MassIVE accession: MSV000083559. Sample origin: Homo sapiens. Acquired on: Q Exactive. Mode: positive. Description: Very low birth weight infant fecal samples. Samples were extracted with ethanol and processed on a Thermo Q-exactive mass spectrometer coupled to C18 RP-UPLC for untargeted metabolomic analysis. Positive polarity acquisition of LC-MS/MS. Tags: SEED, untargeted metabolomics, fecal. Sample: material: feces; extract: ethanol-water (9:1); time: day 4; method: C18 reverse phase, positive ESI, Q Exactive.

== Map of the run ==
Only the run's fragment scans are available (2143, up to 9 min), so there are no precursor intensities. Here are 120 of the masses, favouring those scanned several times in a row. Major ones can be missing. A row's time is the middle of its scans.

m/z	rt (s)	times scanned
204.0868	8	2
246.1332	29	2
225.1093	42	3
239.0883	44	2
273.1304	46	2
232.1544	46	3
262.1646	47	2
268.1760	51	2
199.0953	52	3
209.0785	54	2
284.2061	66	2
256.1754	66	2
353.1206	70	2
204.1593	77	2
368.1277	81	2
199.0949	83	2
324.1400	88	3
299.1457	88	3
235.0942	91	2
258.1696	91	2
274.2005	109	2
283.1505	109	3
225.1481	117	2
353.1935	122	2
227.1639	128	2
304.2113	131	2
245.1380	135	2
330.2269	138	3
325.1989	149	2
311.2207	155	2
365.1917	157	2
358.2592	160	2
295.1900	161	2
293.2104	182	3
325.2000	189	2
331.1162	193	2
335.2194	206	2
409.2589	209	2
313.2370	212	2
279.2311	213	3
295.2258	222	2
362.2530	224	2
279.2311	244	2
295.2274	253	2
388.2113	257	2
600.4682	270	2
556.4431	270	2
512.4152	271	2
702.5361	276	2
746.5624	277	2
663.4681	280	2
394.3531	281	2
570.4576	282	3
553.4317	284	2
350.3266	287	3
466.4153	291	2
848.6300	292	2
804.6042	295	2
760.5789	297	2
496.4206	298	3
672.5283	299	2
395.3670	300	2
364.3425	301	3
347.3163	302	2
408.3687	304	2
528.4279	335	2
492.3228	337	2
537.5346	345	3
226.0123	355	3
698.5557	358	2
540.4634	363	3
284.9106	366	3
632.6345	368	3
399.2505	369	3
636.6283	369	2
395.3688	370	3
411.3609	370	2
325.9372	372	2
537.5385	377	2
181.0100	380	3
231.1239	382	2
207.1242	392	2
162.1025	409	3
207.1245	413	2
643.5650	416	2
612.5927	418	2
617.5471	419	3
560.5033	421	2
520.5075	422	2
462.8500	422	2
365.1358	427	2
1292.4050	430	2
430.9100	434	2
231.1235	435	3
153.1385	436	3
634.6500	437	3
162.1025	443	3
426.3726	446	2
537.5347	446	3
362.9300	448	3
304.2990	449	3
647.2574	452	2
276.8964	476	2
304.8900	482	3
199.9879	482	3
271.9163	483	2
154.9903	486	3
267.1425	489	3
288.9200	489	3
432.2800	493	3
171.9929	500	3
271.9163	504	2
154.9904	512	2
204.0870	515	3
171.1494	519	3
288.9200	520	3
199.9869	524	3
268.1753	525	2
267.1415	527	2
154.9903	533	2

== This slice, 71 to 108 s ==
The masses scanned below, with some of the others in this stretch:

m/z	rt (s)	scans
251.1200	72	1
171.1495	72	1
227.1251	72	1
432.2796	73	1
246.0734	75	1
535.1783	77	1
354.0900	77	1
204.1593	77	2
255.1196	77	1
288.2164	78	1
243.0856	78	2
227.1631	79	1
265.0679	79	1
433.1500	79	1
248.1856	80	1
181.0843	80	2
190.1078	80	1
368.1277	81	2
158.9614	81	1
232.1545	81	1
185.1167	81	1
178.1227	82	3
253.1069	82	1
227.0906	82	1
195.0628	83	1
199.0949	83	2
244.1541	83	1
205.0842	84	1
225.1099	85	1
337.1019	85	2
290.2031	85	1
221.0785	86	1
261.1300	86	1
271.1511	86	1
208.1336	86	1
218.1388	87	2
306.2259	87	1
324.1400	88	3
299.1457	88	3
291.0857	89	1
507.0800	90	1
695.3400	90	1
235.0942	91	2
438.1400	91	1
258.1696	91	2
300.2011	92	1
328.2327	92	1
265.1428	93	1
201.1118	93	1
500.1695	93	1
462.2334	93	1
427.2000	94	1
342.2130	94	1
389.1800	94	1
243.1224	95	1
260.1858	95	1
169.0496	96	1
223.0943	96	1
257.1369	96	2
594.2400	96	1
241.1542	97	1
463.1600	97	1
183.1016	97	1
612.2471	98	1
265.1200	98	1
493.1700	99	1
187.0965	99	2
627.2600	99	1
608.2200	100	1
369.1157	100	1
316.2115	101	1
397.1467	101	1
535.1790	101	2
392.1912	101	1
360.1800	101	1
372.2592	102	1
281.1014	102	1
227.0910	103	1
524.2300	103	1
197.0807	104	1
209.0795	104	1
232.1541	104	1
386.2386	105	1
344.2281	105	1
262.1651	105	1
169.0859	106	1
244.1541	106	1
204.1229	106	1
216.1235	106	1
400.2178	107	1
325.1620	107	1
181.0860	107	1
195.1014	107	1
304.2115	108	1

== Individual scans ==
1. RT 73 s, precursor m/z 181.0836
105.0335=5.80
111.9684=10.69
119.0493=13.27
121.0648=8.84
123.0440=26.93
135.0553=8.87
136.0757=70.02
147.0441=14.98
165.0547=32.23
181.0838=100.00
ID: Ion formula probably C8H14NaO3+.

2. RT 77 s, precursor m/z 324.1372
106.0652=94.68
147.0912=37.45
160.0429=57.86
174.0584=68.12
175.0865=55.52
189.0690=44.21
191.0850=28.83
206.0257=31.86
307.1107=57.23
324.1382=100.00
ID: Ion formula C15H22N3O3S+; adduct and structure open. Class: Carboxylic acids and derivatives. This scan alone may not settle the call.
Peak assignments: m/z 106.0652 C7H8N+; m/z 147.0912 C9H11N2+; m/z 160.0429 C6H10NO2S+; m/z 174.0584 C7H12NO2S+; m/z 175.0865 C10H11N2O+; m/z 189.0690 C7H13N2O2S+; m/z 191.0850 C7H15N2O2S+; m/z 307.1107 C15H19N2O3S+; m/z 324.1382 C15H22N3O3S+ (precursor)

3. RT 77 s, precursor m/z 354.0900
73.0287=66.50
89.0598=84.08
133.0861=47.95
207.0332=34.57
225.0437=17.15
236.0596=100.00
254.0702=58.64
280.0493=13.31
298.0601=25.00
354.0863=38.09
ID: Low-mass fragments fit 133.0861 C6H13O3+, 89.0598 C4H9O2+, 73.0287 C3H5O2+. Possible markers: 133.0861 (polyethylene glycol unit), 89.0598 (polyethylene glycol unit).

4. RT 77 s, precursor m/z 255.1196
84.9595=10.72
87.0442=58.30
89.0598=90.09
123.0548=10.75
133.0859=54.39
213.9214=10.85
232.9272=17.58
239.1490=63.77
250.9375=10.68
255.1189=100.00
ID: C11H20NaO5+; most likely C11H20O5 as [M+Na]+. No structure assigned. This scan alone may not settle the call.
Peak assignments: m/z 87.0442 C4H7O2+; m/z 89.0598 C4H9O2+; m/z 133.0859 C6H13O3+; m/z 255.1189 C11H20NaO5+ (precursor)

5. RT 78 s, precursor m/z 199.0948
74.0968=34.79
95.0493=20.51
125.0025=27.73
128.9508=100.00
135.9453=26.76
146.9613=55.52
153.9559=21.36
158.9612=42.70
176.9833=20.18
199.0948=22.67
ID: Low-mass fragments fit 95.0493 C6H7O+.

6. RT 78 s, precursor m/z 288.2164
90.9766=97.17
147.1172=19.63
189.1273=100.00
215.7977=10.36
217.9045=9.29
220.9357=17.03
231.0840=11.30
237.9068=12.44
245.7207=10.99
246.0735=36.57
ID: Ion formula probably C15H30NO4+. This scan alone may not settle the call. Much of the strong signal is not assigned to this ion.

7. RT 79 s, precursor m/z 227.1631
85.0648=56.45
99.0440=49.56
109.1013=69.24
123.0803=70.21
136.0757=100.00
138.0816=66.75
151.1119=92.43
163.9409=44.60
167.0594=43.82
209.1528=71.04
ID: C13H23O3+; most likely C13H22O3 as [M+H]+. No structure assigned.
Peak assignments: m/z 85.0648 C5H9O+; m/z 99.0440 C5H7O2+; m/z 109.1013 C8H13+; m/z 123.0803 C8H11O+; m/z 151.1119 C10H15O+; m/z 209.1528 C13H21O2+

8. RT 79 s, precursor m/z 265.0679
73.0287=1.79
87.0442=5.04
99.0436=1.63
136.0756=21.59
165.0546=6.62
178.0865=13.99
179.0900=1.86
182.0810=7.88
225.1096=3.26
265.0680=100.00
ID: Ion formula probably C11H14NaO6+. This scan alone may not settle the call.

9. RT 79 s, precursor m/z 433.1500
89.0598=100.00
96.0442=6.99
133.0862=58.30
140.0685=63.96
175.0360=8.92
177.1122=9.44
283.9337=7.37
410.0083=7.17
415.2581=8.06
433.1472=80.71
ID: Tentative formulas, best first: C23H21N4O5+, score 0.18. Low-mass fragments fit 133.0862 C6H13O3+, 89.0598 C4H9O2+. Possible markers: 133.0862 (polyethylene glycol unit), 89.0598 (polyethylene glycol unit).

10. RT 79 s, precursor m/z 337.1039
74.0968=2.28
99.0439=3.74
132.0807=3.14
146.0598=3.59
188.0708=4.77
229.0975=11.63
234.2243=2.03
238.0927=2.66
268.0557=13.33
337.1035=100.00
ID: Ion formula probably C18H18NaO5+. This scan alone may not settle the call.

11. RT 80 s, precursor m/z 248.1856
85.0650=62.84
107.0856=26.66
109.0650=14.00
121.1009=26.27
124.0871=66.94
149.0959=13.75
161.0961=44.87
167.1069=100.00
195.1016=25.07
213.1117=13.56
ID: C12H26NO4+; most likely C12H22O4 as [M+NH4]+. No structure assigned.
Peak assignments: m/z 85.0650 C5H9O+; m/z 107.0856 C8H11+; m/z 109.0650 C7H9O+; m/z 121.1009 C9H13+; m/z 149.0959 C10H13O+; m/z 167.1069 C10H15O2+

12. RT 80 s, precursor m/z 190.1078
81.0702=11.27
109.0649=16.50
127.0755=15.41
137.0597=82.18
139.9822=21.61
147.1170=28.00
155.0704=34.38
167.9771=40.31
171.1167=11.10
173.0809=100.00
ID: C8H16NO4+; most likely C8H12O4 as [M+NH4]+. No structure assigned.
Peak assignments: m/z 81.0702 C6H9+; m/z 109.0649 C7H9O+; m/z 127.0755 C7H11O2+; m/z 137.0597 C8H9O2+; m/z 155.0704 C8H11O3+; m/z 173.0809 C8H13O4+

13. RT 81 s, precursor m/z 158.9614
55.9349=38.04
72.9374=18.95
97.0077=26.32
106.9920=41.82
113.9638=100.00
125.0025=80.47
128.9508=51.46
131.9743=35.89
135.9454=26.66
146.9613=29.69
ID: Reads as salt cluster ion.

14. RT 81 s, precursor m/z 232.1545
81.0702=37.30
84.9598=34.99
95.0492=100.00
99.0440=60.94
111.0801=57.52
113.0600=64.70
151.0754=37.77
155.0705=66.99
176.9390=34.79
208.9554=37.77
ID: Ion formula C11H22NO4+; adduct and structure open.
Peak assignments: m/z 81.0702 C6H9+; m/z 95.0492 C6H7O+; m/z 99.0440 C5H7O2+; m/z 111.0801 C7H11O+; m/z 113.0600 C6H9O2+; m/z 151.0754 C9H11O2+; m/z 155.0705 C8H11O3+

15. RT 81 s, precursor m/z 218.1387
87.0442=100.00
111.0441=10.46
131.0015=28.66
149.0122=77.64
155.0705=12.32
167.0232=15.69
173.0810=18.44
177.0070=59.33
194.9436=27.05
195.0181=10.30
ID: C10H20NO4+; most likely C10H16O4 as [M+NH4]+. No structure assigned.

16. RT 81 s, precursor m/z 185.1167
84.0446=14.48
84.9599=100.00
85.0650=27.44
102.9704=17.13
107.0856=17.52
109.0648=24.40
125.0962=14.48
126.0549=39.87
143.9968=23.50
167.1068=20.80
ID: C10H17O3+; most likely C10H16O3 as [M+H]+. No structure assigned. Much of the strong signal is not assigned to this ion.

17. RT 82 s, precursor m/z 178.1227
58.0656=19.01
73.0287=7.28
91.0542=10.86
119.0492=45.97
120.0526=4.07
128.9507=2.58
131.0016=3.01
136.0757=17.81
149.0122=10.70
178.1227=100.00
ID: Ion formula C11H16NO+; adduct and structure open.
Chance of each structure: Deterenol, CC(C)NCC(O)c1ccc(O)cc1 as [M+H-H2O]+ 0.16; trimethyl(phenacyl)azanium, C[N+](C)(C)CC(=O)c1ccccc1 as [M]+ 0.09; something else 0.75
Peak assignments: m/z 58.0656 C3H8N+; m/z 91.0542 C7H7+; m/z 119.0492 C8H7O+; m/z 136.0757 C8H10NO+; m/z 178.1227 C11H16NO+ (precursor)

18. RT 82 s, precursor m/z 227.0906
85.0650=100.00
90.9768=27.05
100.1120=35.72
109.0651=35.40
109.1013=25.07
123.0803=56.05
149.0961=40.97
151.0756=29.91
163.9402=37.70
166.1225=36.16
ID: Low-mass fragments fit 109.1013 C8H13+, 109.0651 C7H9O+.

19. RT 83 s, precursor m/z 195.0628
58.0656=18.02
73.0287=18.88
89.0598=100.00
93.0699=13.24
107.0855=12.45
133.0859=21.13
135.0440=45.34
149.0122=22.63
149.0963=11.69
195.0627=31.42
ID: Comes out with scan 12, and together they fit one molecule, C8H12O4, as [M+NH4]+ there and [M+Na]+ here. The ion is then C8H12NaO4+.
Peak assignments: m/z 73.0287 C3H5O2+; m/z 89.0598 C4H9O2+; m/z 93.0699 C7H9+; m/z 135.0440 C8H7O2+; m/z 195.0627 C8H12NaO4+ (precursor)

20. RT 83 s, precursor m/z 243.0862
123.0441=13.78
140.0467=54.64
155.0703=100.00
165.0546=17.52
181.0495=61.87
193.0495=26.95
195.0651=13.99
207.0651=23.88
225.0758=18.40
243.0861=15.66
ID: C11H15O6+; most likely C11H14O6 as [M+H]+. No structure assigned. Class: Organooxygen compounds.
Chance of each structure for C11H14O6 [M+H]+: 2,3-dihydroxy-1-(4-hydroxy-3,5-dimethoxyphenyl)propan-1-one, COc1cc(C(=O)C(O)CO)cc(OC)c1O 0.48; methyl 2-hydroxy-2-(4-hydroxy-3,5-dimethoxyphenyl)acetate, COC(=O)C(O)c1cc(OC)c(O)c(OC)c1 0.04; something else 0.48
Peak assignments: m/z 123.0441 C7H7O2+; m/z 140.0467 C7H8O3+•; m/z 155.0703 C8H11O3+; m/z 165.0546 C9H9O3+; m/z 181.0495 C9H9O4+; m/z 193.0495 C10H9O4+; m/z 195.0651 C10H11O4+; m/z 207.0651 C11H11O4+; m/z 225.0758 C11H13O5+; m/z 243.0861 C11H15O6+ (precursor)

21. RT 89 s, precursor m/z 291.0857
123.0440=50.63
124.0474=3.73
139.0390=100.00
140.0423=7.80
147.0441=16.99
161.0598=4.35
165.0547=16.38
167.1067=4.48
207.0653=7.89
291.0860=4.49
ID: Putatively epicatechin (C15H14O6, [M+H]+): Oc1cc(O)c2c(c1)OC(c1ccc(O)c(O)c1)C(O)C2 Could also be 3`,4,4`,5,7-Pentahydroxyflavan (Oc1cc(O)c2c(c1)OC(c1ccc(O)c(O)c1)CC2O). (Phenylpropanoids and polyketides > Flavonoids).
Peak assignments: m/z 123.0440 C7H7O2+; m/z 139.0390 C7H7O3+; m/z 147.0441 C9H7O2+; m/z 161.0598 C10H9O2+; m/z 165.0547 C9H9O3+; m/z 207.0653 C11H11O4+; m/z 291.0860 C15H15O6+ (precursor)

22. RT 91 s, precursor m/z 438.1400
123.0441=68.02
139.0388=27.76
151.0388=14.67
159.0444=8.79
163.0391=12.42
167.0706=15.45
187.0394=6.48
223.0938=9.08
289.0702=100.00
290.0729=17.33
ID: C20H24NO10+; most likely C20H20O10 as [M+NH4]+. No structure assigned. Class: Flavonoids.
Peak assignments: m/z 123.0441 C7H7O2+; m/z 139.0388 C7H7O3+; m/z 151.0388 C8H7O3+; m/z 159.0444 C10H7O2+; m/z 163.0391 C9H7O3+; m/z 167.0706 C9H11O3+; m/z 187.0394 C11H7O3+; m/z 289.0702 C15H13O6+

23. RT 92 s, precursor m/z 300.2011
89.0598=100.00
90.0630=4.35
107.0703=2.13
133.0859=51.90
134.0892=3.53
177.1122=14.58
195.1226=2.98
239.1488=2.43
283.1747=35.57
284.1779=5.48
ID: [M+NH4]+ of C12H26O7: Hexaethylene glycol, OCCOCCOCCOCCOCCOCCO. Class: Organooxygen compounds.
Chance of each structure for C12H26O7 [M+NH4]+: Hexaethylene glycol, OCCOCCOCCOCCOCCOCCO 0.94; something else 0.06
Peak assignments: m/z 89.0598 C4H9O2+ (*CCOCCO); m/z 133.0859 C6H13O3+ (*CCOCCOCCO); m/z 283.1747 C12H27O7+

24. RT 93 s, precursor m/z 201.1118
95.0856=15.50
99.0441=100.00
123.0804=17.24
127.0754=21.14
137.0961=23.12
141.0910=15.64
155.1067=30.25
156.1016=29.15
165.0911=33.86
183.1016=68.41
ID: Ion formula C10H17O4+; adduct and structure open.
Peak assignments: m/z 95.0856 C7H11+; m/z 99.0441 C5H7O2+; m/z 123.0804 C8H11O+; m/z 127.0754 C7H11O2+; m/z 137.0961 C9H13O+; m/z 141.0910 C8H13O2+; m/z 155.1067 C9H15O2+; m/z 165.0911 C10H13O2+; m/z 183.1016 C10H15O3+

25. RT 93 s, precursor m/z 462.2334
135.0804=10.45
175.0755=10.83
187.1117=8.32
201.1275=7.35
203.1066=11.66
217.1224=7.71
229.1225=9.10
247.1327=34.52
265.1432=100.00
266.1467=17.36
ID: C21H36NO10+; most likely C21H32O10 as [M+NH4]+. No structure assigned. Class: Prenol lipids.
Chance of each structure for C21H32O10 [M+NH4]+: dihydrophaseic acid 4-O-glucoside, CC(C=CC1(O)C2(C)COC1(C)CC(OC1OC(CO)C(O)C(O)C1O)C2)=CC(=O)O 0.28; CC1C2(OC3OC(CO)C(O)C(O)C3O)CC34CC(=O)OC3(CC(O)C4C)C1(C)CO2 0.05; something else 0.67
Peak assignments: m/z 135.0804 C9H11O+; m/z 175.0755 C11H11O2+; m/z 187.1117 C13H15O+; m/z 201.1275 C14H17O+; m/z 203.1066 C13H15O2+; m/z 217.1224 C14H17O2+; m/z 229.1225 C15H17O2+; m/z 247.1327 C15H19O3+; m/z 265.1432 C15H21O4+

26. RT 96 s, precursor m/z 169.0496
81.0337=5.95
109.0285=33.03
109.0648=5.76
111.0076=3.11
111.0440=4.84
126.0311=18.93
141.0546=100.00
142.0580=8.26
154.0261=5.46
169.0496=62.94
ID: C8H9O4+; most likely C8H8O4 as [M+H]+. No structure assigned.
Peak assignments: m/z 81.0337 C5H5O+; m/z 109.0285 C6H5O2+; m/z 111.0440 C6H7O2+; m/z 126.0311 C6H6O3+•; m/z 141.0546 C7H9O3+; m/z 169.0496 C8H9O4+ (precursor)

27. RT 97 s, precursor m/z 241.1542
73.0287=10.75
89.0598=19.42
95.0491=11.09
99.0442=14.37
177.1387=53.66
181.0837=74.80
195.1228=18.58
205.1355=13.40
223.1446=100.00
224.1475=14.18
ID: C12H21N2O3+; most likely C12H20N2O3 as [M+H]+. No structure assigned.
Peak assignments: m/z 73.0287 C3H5O2+; m/z 95.0491 C6H7O+; m/z 99.0442 C5H7O2+; m/z 177.1387 C11H17N2+; m/z 223.1446 C12H19N2O2+

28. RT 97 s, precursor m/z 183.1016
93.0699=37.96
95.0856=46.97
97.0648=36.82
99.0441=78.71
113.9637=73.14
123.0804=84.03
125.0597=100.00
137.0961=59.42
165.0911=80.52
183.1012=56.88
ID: Ion formula C10H15O3+; adduct and structure open.
Peak assignments: m/z 93.0699 C7H9+; m/z 95.0856 C7H11+; m/z 97.0648 C6H9O+; m/z 99.0441 C5H7O2+; m/z 123.0804 C8H11O+; m/z 125.0597 C7H9O2+; m/z 137.0961 C9H13O+; m/z 165.0911 C10H13O2+; m/z 183.1012 C10H15O3+ (precursor)

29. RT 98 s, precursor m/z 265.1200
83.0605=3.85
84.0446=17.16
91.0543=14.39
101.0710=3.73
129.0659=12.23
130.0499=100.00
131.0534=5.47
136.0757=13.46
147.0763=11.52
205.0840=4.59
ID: Level 2: Phenylacetylglutamine | C13H16N2O4 | [M+H]+ | NC(=O)CCC(NC(=O)Cc1ccccc1)C(=O)O. Compound class: Carboxylic acids and derivatives.
Peak assignments: m/z 83.0605 C4H7N2+; m/z 84.0446 C4H6NO+; m/z 91.0543 C7H7+ benzyl/tropylium; m/z 101.0710 C4H9N2O+; m/z 129.0659 C5H9N2O2+; m/z 130.0499 C5H8NO3+ (*C(CCC(N)=O)C(=O)O); m/z 136.0757 C8H10NO+ (*NC(=O)Cc1ccccc1); m/z 147.0763 C5H11N2O3+ (*NC(CCC(N)=O)C(=O)O)

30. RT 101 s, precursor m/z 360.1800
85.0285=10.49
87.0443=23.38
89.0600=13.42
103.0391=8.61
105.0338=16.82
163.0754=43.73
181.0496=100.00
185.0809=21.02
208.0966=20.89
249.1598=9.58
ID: Ion formula C20H26NO5+; adduct and structure open.
Peak assignments: m/z 85.0285 C4H5O2+; m/z 87.0443 C4H7O2+; m/z 103.0391 C4H7O3+; m/z 105.0338 C7H5O+; m/z 163.0754 C10H11O2+; m/z 181.0496 C9H9O4+; m/z 185.0809 C9H13O4+; m/z 208.0966 C11H14NO3+

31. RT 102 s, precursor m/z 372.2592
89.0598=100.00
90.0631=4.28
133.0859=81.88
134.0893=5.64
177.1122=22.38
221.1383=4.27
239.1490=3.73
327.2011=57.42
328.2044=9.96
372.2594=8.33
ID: C16H38NO8+; most likely C16H34O8 as [M+NH4]+. No structure assigned. Class: Organooxygen compounds.
Chance of each structure for C16H34O8 [M+NH4]+: CCOCCOCCOCCOCCOCCOCCOCCO 0.20; something else 0.80
Peak assignments: m/z 89.0598 C4H9O2+; m/z 133.0859 C6H13O3+; m/z 177.1122 C8H17O4+; m/z 327.2011 C14H31O8+; m/z 372.2594 C16H38NO8+ (precursor)

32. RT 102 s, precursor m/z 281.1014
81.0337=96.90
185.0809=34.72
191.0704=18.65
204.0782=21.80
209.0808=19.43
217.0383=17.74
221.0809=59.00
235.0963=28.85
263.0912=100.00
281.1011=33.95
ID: Ion formula C14H17O6+; adduct and structure open.
Peak assignments: m/z 81.0337 C5H5O+; m/z 185.0809 C9H13O4+; m/z 191.0704 C11H11O3+; m/z 204.0782 C12H12O3+•; m/z 209.0808 C11H13O4+; m/z 221.0809 C12H13O4+; m/z 235.0963 C13H15O4+; m/z 263.0912 C14H15O5+; m/z 281.1011 C14H17O6+ (precursor)

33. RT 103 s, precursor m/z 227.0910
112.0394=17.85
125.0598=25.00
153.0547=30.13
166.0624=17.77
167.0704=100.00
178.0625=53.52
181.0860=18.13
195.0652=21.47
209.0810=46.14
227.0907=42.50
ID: Ion formula C11H15O5+; adduct and structure open. May be an in-source fragment.
Peak assignments: m/z 125.0598 C7H9O2+; m/z 153.0547 C8H9O3+; m/z 166.0624 C9H10O3+•; m/z 167.0704 C9H11O3+; m/z 178.0625 C10H10O3+•; m/z 181.0860 C10H13O3+; m/z 195.0652 C10H11O4+; m/z 209.0810 C11H13O4+; m/z 227.0907 C11H15O5+ (precursor)

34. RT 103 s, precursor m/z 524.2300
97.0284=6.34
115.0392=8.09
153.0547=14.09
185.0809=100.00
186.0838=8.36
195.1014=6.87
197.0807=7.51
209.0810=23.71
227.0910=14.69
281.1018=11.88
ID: C22H38NO13+; most likely C22H34O13 as [M+NH4]+. No structure assigned. Class: Organooxygen compounds.
Peak assignments: m/z 97.0284 C5H5O2+; m/z 115.0392 C5H7O3+; m/z 153.0547 C8H9O3+; m/z 185.0809 C9H13O4+; m/z 195.1014 C11H15O3+; m/z 197.0807 C10H13O4+; m/z 209.0810 C11H13O4+; m/z 227.0910 C11H15O5+; m/z 281.1018 C14H17O6+

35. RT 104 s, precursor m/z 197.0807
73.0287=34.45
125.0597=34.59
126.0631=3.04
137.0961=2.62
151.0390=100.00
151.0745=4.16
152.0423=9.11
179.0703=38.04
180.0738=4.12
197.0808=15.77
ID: Ion formula C10H13O4+; adduct and structure open. Class: Organooxygen compounds.
Peak assignments: m/z 73.0287 C3H5O2+; m/z 125.0597 C7H9O2+; m/z 151.0390 C8H7O3+; m/z 151.0745 C9H11O2+; m/z 179.0703 C10H11O3+; m/z 197.0808 C10H13O4+ (precursor)

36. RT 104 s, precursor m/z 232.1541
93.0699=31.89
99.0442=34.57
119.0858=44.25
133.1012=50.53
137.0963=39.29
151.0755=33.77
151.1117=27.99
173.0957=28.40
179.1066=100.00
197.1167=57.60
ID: C11H22NO4+; most likely C11H18O4 as [M+NH4]+. No structure assigned.
Peak assignments: m/z 93.0699 C7H9+; m/z 99.0442 C5H7O2+; m/z 119.0858 C9H11+; m/z 133.1012 C10H13+; m/z 137.0963 C9H13O+; m/z 151.0755 C9H11O2+; m/z 151.1117 C10H15O+; m/z 179.1066 C11H15O2+; m/z 197.1167 C11H17O3+

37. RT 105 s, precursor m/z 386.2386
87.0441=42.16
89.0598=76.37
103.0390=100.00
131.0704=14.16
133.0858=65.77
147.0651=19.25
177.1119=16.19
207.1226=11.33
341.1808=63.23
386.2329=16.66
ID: C16H36NO9+; most likely C16H32O9 as [M+NH4]+. No structure assigned.
Chance of each structure for C16H32O9 [M+NH4]+: CCOC(=O)COCCOCCOCCOCCOCCOCCO 0.14; something else 0.86
Peak assignments: m/z 87.0441 C4H7O2+; m/z 89.0598 C4H9O2+; m/z 103.0390 C4H7O3+; m/z 131.0704 C6H11O3+; m/z 133.0858 C6H13O3+; m/z 147.0651 C6H11O4+; m/z 177.1119 C8H17O4+; m/z 207.1226 C9H19O5+; m/z 341.1808 C14H29O9+

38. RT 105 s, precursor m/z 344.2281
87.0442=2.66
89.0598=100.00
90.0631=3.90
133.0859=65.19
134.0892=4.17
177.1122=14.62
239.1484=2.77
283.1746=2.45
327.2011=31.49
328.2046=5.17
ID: [M+NH4]+ of C14H30O8: heptaethylene glycol, OCCOCCOCCOCCOCCOCCOCCO. Class: Organooxygen compounds.
Chance of each structure for C14H30O8 [M+NH4]+: heptaethylene glycol, OCCOCCOCCOCCOCCOCCOCCO 0.96; something else 0.04
Peak assignments: m/z 89.0598 C4H9O2+ (*CCOCCO); m/z 133.0859 C6H13O3+ (*CCOCCOCCO); m/z 177.1122 C8H17O4+ (*CCOCCOCCOCCO); m/z 327.2011 C14H31O8+

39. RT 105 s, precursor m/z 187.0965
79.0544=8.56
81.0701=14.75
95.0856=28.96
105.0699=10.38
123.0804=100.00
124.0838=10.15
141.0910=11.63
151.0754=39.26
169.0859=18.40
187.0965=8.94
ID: Ion formula C9H15O4+; adduct and structure open.
Peak assignments: m/z 79.0544 C6H7+; m/z 81.0701 C6H9+; m/z 95.0856 C7H11+; m/z 105.0699 C8H9+; m/z 123.0804 C8H11O+; m/z 141.0910 C8H13O2+; m/z 151.0754 C9H11O2+; m/z 169.0859 C9H13O3+; m/z 187.0965 C9H15O4+ (precursor)

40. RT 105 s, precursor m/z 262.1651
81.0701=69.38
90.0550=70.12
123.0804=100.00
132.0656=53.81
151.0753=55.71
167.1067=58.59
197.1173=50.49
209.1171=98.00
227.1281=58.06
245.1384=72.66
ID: Ion formula C12H24NO5+; adduct and structure open.
Peak assignments: m/z 81.0701 C6H9+; m/z 123.0804 C8H11O+; m/z 151.0753 C9H11O2+; m/z 167.1067 C10H15O2+; m/z 197.1173 C11H17O3+; m/z 209.1171 C12H17O3+; m/z 227.1281 C12H19O4+; m/z 245.1384 C12H21O5+

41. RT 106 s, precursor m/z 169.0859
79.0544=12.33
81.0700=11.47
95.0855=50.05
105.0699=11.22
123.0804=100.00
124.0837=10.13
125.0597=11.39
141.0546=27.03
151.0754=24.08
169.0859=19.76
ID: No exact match. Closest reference: Terrein, CCCC1CC(=O)C(=O)C1=O ([M+H]+ 155.0703), shifted by +14.0157 (+CH2). That gives C9H12O3 ([M+H]+). The scaffold is a hypothesis.
Peak assignments: m/z 79.0544 C6H7+; m/z 81.0700 C6H9+; m/z 95.0855 C7H11+; m/z 105.0699 C8H9+; m/z 123.0804 C8H11O+; m/z 125.0597 C7H9O2+; m/z 151.0754 C9H11O2+; m/z 169.0859 C9H13O3+ (precursor)

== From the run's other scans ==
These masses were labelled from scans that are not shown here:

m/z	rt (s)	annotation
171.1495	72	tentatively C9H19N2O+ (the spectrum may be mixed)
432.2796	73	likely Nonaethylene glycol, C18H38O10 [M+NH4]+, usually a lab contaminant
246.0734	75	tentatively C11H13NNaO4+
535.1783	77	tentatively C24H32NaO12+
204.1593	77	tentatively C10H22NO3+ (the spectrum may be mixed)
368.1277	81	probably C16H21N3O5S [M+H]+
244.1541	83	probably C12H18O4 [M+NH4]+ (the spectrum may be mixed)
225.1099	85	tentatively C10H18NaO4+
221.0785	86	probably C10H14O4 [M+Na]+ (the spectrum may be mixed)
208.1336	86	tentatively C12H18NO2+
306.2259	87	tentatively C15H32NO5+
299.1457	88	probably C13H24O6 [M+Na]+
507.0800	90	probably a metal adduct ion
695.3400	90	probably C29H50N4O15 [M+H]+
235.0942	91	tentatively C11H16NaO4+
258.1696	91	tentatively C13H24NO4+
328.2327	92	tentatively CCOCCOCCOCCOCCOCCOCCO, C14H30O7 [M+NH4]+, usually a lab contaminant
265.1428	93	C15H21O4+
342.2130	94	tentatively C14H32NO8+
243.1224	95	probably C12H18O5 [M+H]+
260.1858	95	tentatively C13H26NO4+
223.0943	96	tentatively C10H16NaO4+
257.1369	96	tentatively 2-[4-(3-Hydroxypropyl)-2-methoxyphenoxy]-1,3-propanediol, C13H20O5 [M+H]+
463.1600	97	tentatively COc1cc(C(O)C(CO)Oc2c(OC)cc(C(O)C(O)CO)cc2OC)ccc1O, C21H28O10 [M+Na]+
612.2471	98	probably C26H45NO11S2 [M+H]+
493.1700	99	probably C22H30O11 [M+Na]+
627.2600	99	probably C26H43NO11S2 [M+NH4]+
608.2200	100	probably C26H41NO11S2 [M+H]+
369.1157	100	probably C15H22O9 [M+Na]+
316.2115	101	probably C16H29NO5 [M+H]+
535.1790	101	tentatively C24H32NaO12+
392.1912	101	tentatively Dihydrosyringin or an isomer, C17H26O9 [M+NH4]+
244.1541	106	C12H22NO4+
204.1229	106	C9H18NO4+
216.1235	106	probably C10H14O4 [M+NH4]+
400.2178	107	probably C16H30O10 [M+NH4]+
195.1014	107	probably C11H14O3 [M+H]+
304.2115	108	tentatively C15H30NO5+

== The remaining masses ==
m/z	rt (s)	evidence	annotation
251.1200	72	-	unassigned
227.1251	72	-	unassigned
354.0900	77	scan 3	unassigned
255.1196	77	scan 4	probably C11H20O5 [M+Na]+
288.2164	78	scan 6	tentatively C15H30NO4+ (the spectrum may be mixed)
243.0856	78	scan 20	probably C11H14O6 [M+H]+
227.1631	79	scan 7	probably C13H22O3 [M+H]+
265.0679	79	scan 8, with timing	probably [M+Na]+ of the molecule that gives 243.0856 (C11H14O6)
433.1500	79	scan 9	unassigned
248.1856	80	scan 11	probably C12H22O4 [M+NH4]+
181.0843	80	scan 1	tentatively C8H14NaO3+
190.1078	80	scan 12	probably C8H12O4 [M+NH4]+
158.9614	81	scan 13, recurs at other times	probably a salt cluster ion (perhaps background, or a peak's tail)
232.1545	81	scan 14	C11H22NO4+
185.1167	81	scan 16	probably C10H16O3 [M+H]+ (the spectrum may be mixed)
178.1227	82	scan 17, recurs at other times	C11H16NO+ (perhaps background, or a peak's tail)
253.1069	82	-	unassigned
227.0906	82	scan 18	unassigned
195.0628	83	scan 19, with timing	probably [M+Na]+ of the molecule that gives 190.1078 (C8H12O4)
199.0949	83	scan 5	unassigned
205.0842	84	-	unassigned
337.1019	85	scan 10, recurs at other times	tentatively C18H18NaO5+ (perhaps background, or a peak's tail)
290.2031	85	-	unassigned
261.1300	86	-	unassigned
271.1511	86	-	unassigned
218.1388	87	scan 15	probably C10H16O4 [M+NH4]+
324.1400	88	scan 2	probably C15H22N3O3S+
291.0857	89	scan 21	putatively epicatechin or an isomer, C15H14O6 [M+H]+
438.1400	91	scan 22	probably C20H20O10 [M+NH4]+
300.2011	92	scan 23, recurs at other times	Hexaethylene glycol, C12H26O7 [M+NH4]+, usually a lab contaminant (perhaps background, or a peak's tail)
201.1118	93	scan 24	C10H17O4+
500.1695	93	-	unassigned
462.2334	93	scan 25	probably C21H32O10 [M+NH4]+
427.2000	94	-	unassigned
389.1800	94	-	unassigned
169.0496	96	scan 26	probably C8H8O4 [M+H]+
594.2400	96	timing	probably [M+H-H2O]+ of the molecule that gives 612.2471 (C26H45NO11S2)
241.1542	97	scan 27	probably C12H20N2O3 [M+H]+
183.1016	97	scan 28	C10H15O3+
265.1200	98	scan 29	putatively Phenylacetylglutamine, C13H16N2O4 [M+H]+
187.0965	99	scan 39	C9H15O4+
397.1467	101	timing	probably [M+Na]+ of the molecule that gives 392.1912 (tentatively Dihydrosyringin or an isomer)
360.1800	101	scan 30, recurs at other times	C20H26NO5+ (perhaps background, or a peak's tail)
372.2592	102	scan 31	probably C16H34O8 [M+NH4]+, in a PEG-type series, so probably a contaminant
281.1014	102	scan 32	C14H17O6+
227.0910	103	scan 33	C11H15O5+
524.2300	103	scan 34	probably C22H34O13 [M+NH4]+
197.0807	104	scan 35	C10H13O4+
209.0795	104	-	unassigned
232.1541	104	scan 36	probably C11H18O4 [M+NH4]+
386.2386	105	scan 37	probably C16H32O9 [M+NH4]+
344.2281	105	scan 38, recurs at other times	heptaethylene glycol, C14H30O8 [M+NH4]+, usually a lab contaminant (perhaps background, or a peak's tail)
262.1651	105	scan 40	C12H24NO5+
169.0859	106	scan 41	probably C9H12O3 [M+H]+
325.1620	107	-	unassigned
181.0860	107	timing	probably [M+H-H2O]+ of the molecule that gives 216.1235 (C10H14O4)

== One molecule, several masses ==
- At 78 s, 2 masses probably come from one molecule, C11H14O6: 243.0856 [M+H]+ and 265.0679 [M+Na]+.
- At 80 s, 2 masses probably come from one molecule, C8H12O4: 190.1078 [M+NH4]+ and 195.0628 [M+Na]+.
- At 98 s, 2 masses probably come from one molecule, C26H45NO11S2: 612.2471 [M+H]+ and 594.2400 [M+H-H2O]+.
- At 101 s, 2 masses probably come from one molecule, tentatively Dihydrosyringin or an isomer (C17H26O9): 392.1912 [M+NH4]+ and 397.1467 [M+Na]+.
- At 106 s, 2 masses probably come from one molecule, C10H14O4: 216.1235 [M+NH4]+ and 181.0860 [M+H-H2O]+.